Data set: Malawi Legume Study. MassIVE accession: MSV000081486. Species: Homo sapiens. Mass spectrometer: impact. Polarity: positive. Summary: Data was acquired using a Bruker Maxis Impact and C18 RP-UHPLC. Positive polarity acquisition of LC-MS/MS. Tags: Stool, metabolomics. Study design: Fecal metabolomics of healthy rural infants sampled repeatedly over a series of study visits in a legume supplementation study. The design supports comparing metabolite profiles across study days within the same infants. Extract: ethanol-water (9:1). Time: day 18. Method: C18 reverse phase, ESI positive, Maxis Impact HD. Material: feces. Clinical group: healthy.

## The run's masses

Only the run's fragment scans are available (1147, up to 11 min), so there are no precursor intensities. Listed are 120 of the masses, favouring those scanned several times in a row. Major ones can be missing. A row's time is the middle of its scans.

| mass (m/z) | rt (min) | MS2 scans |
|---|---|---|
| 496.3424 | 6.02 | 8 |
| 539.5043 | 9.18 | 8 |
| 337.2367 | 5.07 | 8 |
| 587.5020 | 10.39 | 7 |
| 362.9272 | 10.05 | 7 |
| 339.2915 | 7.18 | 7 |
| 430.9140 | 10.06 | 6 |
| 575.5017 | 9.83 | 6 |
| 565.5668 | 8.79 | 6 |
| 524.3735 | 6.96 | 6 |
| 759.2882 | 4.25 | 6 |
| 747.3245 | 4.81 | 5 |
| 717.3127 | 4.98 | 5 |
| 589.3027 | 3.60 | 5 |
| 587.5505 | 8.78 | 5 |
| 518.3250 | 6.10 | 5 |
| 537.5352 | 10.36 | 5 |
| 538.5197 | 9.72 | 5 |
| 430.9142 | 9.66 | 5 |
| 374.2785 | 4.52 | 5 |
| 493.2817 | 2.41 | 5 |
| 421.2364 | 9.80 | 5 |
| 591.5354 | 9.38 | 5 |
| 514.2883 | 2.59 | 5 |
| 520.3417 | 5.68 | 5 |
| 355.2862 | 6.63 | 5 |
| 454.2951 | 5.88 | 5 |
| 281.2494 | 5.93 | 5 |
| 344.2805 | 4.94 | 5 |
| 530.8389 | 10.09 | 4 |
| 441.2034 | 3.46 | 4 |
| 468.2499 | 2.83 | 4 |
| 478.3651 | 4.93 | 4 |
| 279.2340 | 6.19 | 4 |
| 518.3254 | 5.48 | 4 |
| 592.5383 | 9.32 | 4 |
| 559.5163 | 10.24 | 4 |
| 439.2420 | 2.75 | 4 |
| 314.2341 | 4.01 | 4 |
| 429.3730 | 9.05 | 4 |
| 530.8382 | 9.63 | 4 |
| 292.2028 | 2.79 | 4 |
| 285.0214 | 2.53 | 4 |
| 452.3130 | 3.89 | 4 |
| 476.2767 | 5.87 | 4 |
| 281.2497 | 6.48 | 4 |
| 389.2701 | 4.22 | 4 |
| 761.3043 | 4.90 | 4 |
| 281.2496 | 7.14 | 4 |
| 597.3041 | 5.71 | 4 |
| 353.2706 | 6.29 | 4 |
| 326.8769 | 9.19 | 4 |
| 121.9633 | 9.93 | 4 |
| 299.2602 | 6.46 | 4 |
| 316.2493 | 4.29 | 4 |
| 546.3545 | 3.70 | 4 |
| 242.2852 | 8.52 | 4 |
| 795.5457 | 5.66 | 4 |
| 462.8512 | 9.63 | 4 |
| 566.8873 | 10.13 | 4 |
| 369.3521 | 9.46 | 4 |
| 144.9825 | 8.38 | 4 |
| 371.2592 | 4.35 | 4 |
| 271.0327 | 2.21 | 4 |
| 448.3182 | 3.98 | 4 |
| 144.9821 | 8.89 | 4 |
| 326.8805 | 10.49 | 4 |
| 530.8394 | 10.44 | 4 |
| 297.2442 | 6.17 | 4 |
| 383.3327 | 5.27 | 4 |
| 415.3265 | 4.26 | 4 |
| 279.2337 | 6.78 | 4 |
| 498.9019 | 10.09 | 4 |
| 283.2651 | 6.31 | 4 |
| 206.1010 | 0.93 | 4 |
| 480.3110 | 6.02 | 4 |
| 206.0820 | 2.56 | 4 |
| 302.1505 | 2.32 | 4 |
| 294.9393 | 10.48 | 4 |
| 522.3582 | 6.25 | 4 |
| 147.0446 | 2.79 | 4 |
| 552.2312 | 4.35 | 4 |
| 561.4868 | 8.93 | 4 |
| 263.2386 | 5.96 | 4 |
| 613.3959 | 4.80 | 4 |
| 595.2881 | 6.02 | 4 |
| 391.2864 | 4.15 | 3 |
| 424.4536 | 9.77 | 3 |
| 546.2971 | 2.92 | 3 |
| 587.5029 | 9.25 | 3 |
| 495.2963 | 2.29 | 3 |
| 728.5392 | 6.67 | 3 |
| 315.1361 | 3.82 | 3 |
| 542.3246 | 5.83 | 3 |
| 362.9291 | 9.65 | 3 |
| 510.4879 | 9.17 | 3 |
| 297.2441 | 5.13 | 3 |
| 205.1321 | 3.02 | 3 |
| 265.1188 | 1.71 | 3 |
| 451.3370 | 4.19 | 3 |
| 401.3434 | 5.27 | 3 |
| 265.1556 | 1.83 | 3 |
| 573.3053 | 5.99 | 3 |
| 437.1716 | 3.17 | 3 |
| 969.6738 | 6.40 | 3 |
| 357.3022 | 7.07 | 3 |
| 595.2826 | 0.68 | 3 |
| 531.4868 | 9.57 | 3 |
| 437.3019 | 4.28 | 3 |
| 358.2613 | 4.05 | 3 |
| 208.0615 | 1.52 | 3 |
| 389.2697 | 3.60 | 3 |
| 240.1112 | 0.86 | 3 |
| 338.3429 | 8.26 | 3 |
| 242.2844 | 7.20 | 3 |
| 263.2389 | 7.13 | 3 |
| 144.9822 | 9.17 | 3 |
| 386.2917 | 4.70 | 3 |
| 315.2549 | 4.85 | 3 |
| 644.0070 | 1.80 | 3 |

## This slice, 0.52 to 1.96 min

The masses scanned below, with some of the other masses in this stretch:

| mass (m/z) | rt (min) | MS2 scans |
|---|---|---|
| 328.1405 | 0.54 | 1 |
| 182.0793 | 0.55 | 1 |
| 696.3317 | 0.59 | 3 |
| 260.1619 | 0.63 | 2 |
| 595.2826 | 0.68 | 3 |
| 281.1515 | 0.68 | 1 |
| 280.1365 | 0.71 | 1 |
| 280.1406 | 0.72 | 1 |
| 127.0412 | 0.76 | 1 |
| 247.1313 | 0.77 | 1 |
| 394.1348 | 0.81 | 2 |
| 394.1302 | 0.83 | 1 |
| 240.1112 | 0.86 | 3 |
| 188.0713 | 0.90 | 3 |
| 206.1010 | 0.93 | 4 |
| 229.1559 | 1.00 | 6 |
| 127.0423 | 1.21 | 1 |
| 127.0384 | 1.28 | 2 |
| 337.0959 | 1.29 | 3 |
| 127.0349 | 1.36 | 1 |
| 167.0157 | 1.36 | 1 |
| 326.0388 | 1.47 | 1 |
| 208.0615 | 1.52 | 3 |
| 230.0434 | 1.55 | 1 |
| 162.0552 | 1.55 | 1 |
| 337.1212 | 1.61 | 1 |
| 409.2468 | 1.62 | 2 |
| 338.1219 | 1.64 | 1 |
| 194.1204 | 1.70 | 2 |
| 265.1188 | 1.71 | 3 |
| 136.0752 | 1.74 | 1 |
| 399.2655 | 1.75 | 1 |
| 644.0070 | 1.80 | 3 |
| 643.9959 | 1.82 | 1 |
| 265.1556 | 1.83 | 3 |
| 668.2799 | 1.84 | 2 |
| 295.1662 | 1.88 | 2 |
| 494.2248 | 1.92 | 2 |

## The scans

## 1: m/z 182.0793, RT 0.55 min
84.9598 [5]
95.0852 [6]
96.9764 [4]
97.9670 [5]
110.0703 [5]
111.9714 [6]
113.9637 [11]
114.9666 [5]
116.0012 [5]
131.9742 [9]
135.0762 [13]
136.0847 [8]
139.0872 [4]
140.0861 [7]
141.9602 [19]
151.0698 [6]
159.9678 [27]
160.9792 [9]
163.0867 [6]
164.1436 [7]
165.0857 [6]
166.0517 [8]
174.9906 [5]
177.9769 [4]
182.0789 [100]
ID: Low-mass fragments fit 95.0852 C7H11+. No confident formula. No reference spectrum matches.

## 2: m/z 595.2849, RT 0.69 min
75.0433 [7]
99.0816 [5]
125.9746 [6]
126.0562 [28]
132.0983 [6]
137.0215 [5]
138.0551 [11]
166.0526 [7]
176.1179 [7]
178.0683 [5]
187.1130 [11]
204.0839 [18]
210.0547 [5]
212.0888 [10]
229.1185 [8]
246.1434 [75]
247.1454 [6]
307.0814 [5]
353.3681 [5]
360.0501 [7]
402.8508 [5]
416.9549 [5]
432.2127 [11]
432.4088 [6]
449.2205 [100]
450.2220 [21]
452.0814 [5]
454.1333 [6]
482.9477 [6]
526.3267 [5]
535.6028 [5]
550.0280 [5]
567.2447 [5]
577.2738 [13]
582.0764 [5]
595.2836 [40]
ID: Losses from the precursor: H2O to 577.2738. Low-mass fragments fit 126.0562 C6H8NO2+. No confident formula. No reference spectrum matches.

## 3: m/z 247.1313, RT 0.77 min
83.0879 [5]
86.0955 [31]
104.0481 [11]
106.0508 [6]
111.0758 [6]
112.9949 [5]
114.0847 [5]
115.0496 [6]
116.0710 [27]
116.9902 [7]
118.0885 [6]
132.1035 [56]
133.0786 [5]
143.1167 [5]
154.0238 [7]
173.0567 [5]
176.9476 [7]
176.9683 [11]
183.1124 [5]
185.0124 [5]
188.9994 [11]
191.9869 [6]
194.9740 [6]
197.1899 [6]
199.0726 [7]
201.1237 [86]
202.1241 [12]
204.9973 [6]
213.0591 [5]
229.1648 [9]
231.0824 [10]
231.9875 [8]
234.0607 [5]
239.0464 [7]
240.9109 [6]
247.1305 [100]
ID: Low-mass fragments fit 106.0508 C3H8NO3+. No confident formula. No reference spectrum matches.

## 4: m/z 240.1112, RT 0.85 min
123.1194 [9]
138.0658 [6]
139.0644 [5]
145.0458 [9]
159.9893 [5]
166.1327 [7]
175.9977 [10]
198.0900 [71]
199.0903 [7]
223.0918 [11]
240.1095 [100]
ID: Low-mass fragments fit 138.0658 C6H8N3O+. Ranked ion formulas (unconfirmed): C7H19N3O4P+, score 0.08. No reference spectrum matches.

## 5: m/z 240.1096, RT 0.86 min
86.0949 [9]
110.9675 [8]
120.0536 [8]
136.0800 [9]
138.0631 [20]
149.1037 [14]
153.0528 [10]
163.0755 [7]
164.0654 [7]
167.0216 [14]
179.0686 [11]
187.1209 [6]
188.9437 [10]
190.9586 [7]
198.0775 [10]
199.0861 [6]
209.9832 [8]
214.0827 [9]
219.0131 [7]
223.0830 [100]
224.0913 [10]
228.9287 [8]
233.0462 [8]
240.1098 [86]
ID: Losses from the precursor: NH3 to 223.0830. No confident formula. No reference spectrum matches.

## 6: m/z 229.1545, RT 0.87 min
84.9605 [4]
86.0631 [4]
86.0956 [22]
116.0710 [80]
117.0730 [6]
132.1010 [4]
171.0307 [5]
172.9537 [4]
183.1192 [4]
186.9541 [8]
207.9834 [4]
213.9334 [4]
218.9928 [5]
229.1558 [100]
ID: Ion C11H21N2O3+, likely [M+H]+ of C11H20N2O3; structure open. This scan alone may not settle the call.
Fragment ions:
116.0710 C5H10NO2+
229.1558 precursor
Ranked candidates for C11H20N2O3 [M+H]+:
0.17 H-Ile-Pro-OH, CCC(C)C(N)C(=O)N1CCCC1C(=O)O
0.13 Leucylproline, CC(C)CC(N)C(=O)N1CCCC1C(=O)O
0.70 none of these

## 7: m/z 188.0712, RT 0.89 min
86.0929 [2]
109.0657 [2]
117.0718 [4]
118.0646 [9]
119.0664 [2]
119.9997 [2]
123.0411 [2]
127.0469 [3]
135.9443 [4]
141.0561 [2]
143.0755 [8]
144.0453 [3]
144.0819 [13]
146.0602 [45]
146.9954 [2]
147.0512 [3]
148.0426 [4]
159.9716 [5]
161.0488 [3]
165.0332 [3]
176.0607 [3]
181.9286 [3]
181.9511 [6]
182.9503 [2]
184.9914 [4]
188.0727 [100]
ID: Losses from the precursor: C2H2O to 146.0602, CO2 to 144.0819. Ranked ion formulas (unconfirmed): C11H10NO2+, score 0.82. Assuming C11H10NO2+: fragments: 146.0602 C9H8NO+, 144.0819 C10H10N+, 144.0453 C9H6NO+, 118.0646 C8H8N+. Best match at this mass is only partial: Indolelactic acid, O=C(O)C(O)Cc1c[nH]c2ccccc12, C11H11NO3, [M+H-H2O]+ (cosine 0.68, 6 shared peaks).

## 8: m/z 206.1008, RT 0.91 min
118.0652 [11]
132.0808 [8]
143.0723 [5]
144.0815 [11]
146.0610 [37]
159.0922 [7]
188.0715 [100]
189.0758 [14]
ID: Low-mass fragments fit 144.0815 C10H10N+, 132.0808 C9H10N+, 118.0652 C8H8N+. No confident formula. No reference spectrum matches.

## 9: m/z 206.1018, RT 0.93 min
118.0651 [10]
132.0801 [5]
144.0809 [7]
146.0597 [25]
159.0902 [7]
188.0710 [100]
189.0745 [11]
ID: Low-mass fragments fit 144.0809 C10H10N+. No confident formula. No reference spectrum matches.

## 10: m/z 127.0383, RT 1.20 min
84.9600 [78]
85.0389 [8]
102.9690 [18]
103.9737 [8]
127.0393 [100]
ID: Reads as inorganic or metal-containing ion. This scan alone may not settle the call.

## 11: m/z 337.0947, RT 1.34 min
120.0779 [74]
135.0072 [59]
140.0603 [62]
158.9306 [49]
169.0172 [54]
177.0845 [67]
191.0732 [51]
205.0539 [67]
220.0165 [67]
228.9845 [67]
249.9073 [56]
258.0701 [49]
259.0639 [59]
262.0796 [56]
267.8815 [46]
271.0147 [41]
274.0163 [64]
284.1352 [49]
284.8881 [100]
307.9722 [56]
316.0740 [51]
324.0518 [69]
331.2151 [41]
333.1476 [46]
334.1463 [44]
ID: Tentative composition C16H18ClN2O4+. This scan alone may not settle the call.

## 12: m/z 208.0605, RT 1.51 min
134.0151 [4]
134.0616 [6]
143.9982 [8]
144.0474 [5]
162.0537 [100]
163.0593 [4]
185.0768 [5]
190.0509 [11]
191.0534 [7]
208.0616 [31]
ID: Composition C10H10NO4+; not identified further. This scan alone may not settle the call.

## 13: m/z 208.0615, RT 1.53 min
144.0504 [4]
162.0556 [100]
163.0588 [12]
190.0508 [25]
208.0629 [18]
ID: Ion C10H10NO4+, likely [M+H]+ of C10H9NO4; structure open. This scan alone may not settle the call.
Fragment ions:
162.0556 C9H8NO2+
190.0508 C10H8NO3+
208.0629 precursor
Ranked candidates for C10H9NO4 [M+H]+:
0.15 2-(6-hydroxy-2-oxo-1,3-dihydroindol-3-yl)acetic acid, O=C(O)CC1C(=O)Nc2cc(O)ccc21
0.06 2-(5-hydroxy-2-oxo-1,3-dihydroindol-3-yl)acetic acid, O=C(O)CC1C(=O)Nc2ccc(O)cc21 (in silico)
0.79 none of these

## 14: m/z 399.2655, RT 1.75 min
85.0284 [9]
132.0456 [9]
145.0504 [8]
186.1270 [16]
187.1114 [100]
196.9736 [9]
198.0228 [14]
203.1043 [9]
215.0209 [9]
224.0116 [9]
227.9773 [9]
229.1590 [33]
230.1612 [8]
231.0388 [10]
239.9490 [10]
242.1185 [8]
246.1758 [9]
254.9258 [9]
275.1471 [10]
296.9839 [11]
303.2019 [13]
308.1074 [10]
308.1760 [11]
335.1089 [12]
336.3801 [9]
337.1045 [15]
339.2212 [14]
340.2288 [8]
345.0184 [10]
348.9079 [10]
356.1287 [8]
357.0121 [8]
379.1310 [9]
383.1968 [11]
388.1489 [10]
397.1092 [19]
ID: Tentative composition C24H35N2O3+.

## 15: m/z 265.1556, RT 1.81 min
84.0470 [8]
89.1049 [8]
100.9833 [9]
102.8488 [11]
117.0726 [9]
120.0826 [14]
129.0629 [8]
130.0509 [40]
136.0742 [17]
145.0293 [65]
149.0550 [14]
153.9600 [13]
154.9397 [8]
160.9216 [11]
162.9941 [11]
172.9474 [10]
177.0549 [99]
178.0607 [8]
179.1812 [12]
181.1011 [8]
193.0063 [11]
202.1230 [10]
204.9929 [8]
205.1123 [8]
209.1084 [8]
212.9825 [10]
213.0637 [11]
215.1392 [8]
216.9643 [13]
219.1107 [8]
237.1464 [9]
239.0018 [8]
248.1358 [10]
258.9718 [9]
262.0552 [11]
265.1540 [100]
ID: Ion C14H21N2O3+, likely [M+H]+ of C14H20N2O3; structure open.
Fragment ions:
130.0509 C5H8NO3+
145.0293 C9H5O2+
177.0549 C10H9O3+
202.1230 C13H16NO+
215.1392 C10H19N2O3+
265.1540 precursor
Ranked candidates for C14H20N2O3 [M+H]+:
0.23 Feruloylputrescine, COc1cc(C=CC(=O)NCCCCN)ccc1O
0.11 COc1ccc(C=CC(=O)NCCCCN)cc1O
0.66 none of these

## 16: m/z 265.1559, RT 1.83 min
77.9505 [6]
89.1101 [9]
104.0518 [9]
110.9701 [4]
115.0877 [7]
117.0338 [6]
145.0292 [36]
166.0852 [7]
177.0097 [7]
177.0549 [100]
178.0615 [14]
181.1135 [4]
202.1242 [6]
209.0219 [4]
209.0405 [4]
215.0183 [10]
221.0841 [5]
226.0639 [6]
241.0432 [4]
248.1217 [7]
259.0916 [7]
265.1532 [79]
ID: Low-mass fragments fit 115.0877 C5H11N2O+. Ranked ion formulas (unconfirmed): C14H21N2O3+, score 0.21. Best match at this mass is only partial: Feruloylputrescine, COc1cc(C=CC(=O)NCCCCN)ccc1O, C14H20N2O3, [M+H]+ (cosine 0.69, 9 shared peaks).

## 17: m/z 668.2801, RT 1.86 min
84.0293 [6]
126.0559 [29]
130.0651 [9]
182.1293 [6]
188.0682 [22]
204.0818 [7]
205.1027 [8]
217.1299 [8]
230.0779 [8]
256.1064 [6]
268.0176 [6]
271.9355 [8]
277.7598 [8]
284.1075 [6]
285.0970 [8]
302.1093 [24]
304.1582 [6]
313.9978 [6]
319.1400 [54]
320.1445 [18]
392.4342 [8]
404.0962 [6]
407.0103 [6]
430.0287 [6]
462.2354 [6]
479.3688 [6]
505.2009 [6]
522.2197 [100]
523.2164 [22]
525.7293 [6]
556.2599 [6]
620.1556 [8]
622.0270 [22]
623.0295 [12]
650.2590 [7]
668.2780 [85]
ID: Losses from the precursor: C6H10O4 to 522.2197. Low-mass fragments fit 130.0651 C9H8N+, 126.0559 C6H8NO2+. No confident formula. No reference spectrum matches.

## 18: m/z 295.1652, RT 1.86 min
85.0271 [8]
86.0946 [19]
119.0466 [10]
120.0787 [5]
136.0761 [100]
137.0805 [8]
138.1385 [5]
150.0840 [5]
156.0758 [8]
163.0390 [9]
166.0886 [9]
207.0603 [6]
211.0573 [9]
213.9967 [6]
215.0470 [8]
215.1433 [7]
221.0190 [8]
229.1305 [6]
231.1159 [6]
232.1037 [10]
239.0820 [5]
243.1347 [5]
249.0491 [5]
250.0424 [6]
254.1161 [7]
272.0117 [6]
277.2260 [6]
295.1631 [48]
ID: [M+H]+ of C15H22N2O4; a weak lead is H-Tyr-Leu-OH, CC(C)CC(NC(=O)C(N)Cc1ccc(O)cc1)C(=O)O or something close to it.
Fragment ions:
136.0761 C8H10NO+
163.0390 C9H7O3+
243.1347 C11H19N2O4+
295.1631 precursor
Ranked candidates for C15H22N2O4 [M+H]+:
0.14 H-Tyr-Leu-OH, CC(C)CC(NC(=O)C(N)Cc1ccc(O)cc1)C(=O)O
0.05 H-Tyr-Ile-OH, CCC(C)C(NC(=O)C(N)Cc1ccc(O)cc1)C(=O)O
0.04 H-Leu-Tyr-OH, CC(C)CC(N)C(=O)NC(Cc1ccc(O)cc1)C(=O)O
0.03 CCCCC(NC(=O)C(N)Cc1ccc(O)cc1)C(=O)O
0.74 none of these

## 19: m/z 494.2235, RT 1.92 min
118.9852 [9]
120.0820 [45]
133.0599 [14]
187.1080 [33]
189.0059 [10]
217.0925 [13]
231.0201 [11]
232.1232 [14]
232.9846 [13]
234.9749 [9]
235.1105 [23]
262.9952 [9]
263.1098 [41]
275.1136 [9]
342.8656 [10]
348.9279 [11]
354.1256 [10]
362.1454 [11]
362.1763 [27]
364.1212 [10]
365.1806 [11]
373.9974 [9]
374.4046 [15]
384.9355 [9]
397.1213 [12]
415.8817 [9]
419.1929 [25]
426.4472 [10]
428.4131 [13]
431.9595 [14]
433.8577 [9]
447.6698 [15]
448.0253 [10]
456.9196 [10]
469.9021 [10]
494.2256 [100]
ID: Losses from the precursor: C2H5NO2 to 419.1929, C5H7NO3 to 365.1806. Low-mass fragments fit 120.0820 C8H10N+. Commonly read as 120.0820 (phenylalanine immonium), though other structures fit. No confident formula. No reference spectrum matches.

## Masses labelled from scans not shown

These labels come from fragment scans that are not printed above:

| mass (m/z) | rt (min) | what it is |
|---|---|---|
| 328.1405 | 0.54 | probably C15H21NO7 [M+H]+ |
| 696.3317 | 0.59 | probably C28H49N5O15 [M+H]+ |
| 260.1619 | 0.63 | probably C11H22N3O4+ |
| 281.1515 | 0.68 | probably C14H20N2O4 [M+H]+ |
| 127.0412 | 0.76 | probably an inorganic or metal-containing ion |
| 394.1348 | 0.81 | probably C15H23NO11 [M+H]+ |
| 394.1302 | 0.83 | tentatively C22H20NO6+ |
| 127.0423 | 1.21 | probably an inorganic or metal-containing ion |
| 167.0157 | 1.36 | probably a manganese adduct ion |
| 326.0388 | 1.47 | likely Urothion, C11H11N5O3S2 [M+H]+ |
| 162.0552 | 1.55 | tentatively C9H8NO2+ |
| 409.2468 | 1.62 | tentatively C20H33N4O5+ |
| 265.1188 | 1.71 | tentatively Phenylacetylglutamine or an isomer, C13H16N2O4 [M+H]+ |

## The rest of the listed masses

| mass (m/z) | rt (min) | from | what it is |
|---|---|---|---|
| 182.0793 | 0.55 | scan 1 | unknown |
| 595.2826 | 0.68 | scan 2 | unknown |
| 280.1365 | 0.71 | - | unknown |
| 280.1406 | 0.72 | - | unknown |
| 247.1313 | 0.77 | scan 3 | unknown |
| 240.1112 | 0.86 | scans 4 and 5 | unknown |
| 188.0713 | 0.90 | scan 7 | unknown |
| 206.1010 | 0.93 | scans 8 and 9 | unknown |
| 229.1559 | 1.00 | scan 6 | probably C11H20N2O3 [M+H]+ |
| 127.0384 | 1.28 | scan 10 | probably an inorganic or metal-containing ion |
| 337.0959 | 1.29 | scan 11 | tentatively C16H18ClN2O4+ |
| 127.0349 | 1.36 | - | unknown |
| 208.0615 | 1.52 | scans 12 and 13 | probably C10H9NO4 [M+H]+ |
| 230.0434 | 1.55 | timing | probably [M+Na]+ of the molecule that gives 208.0615 (C10H9NO4) |
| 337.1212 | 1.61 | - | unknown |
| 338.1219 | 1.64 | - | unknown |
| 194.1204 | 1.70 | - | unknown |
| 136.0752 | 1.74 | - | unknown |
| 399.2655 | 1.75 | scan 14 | tentatively C24H35N2O3+ |
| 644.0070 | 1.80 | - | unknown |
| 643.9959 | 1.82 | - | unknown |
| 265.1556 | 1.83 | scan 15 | probably C14H20N2O3 [M+H]+ |
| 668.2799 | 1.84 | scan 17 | unknown |
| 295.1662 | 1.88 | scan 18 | tentatively H-Tyr-Leu-OH or an isomer, C15H22N2O4 [M+H]+ |
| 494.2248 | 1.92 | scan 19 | unknown |

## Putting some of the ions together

- At 1.52 min, 2 masses probably come from one molecule, C10H9NO4: 208.0615 [M+H]+ and 230.0434 [M+Na]+.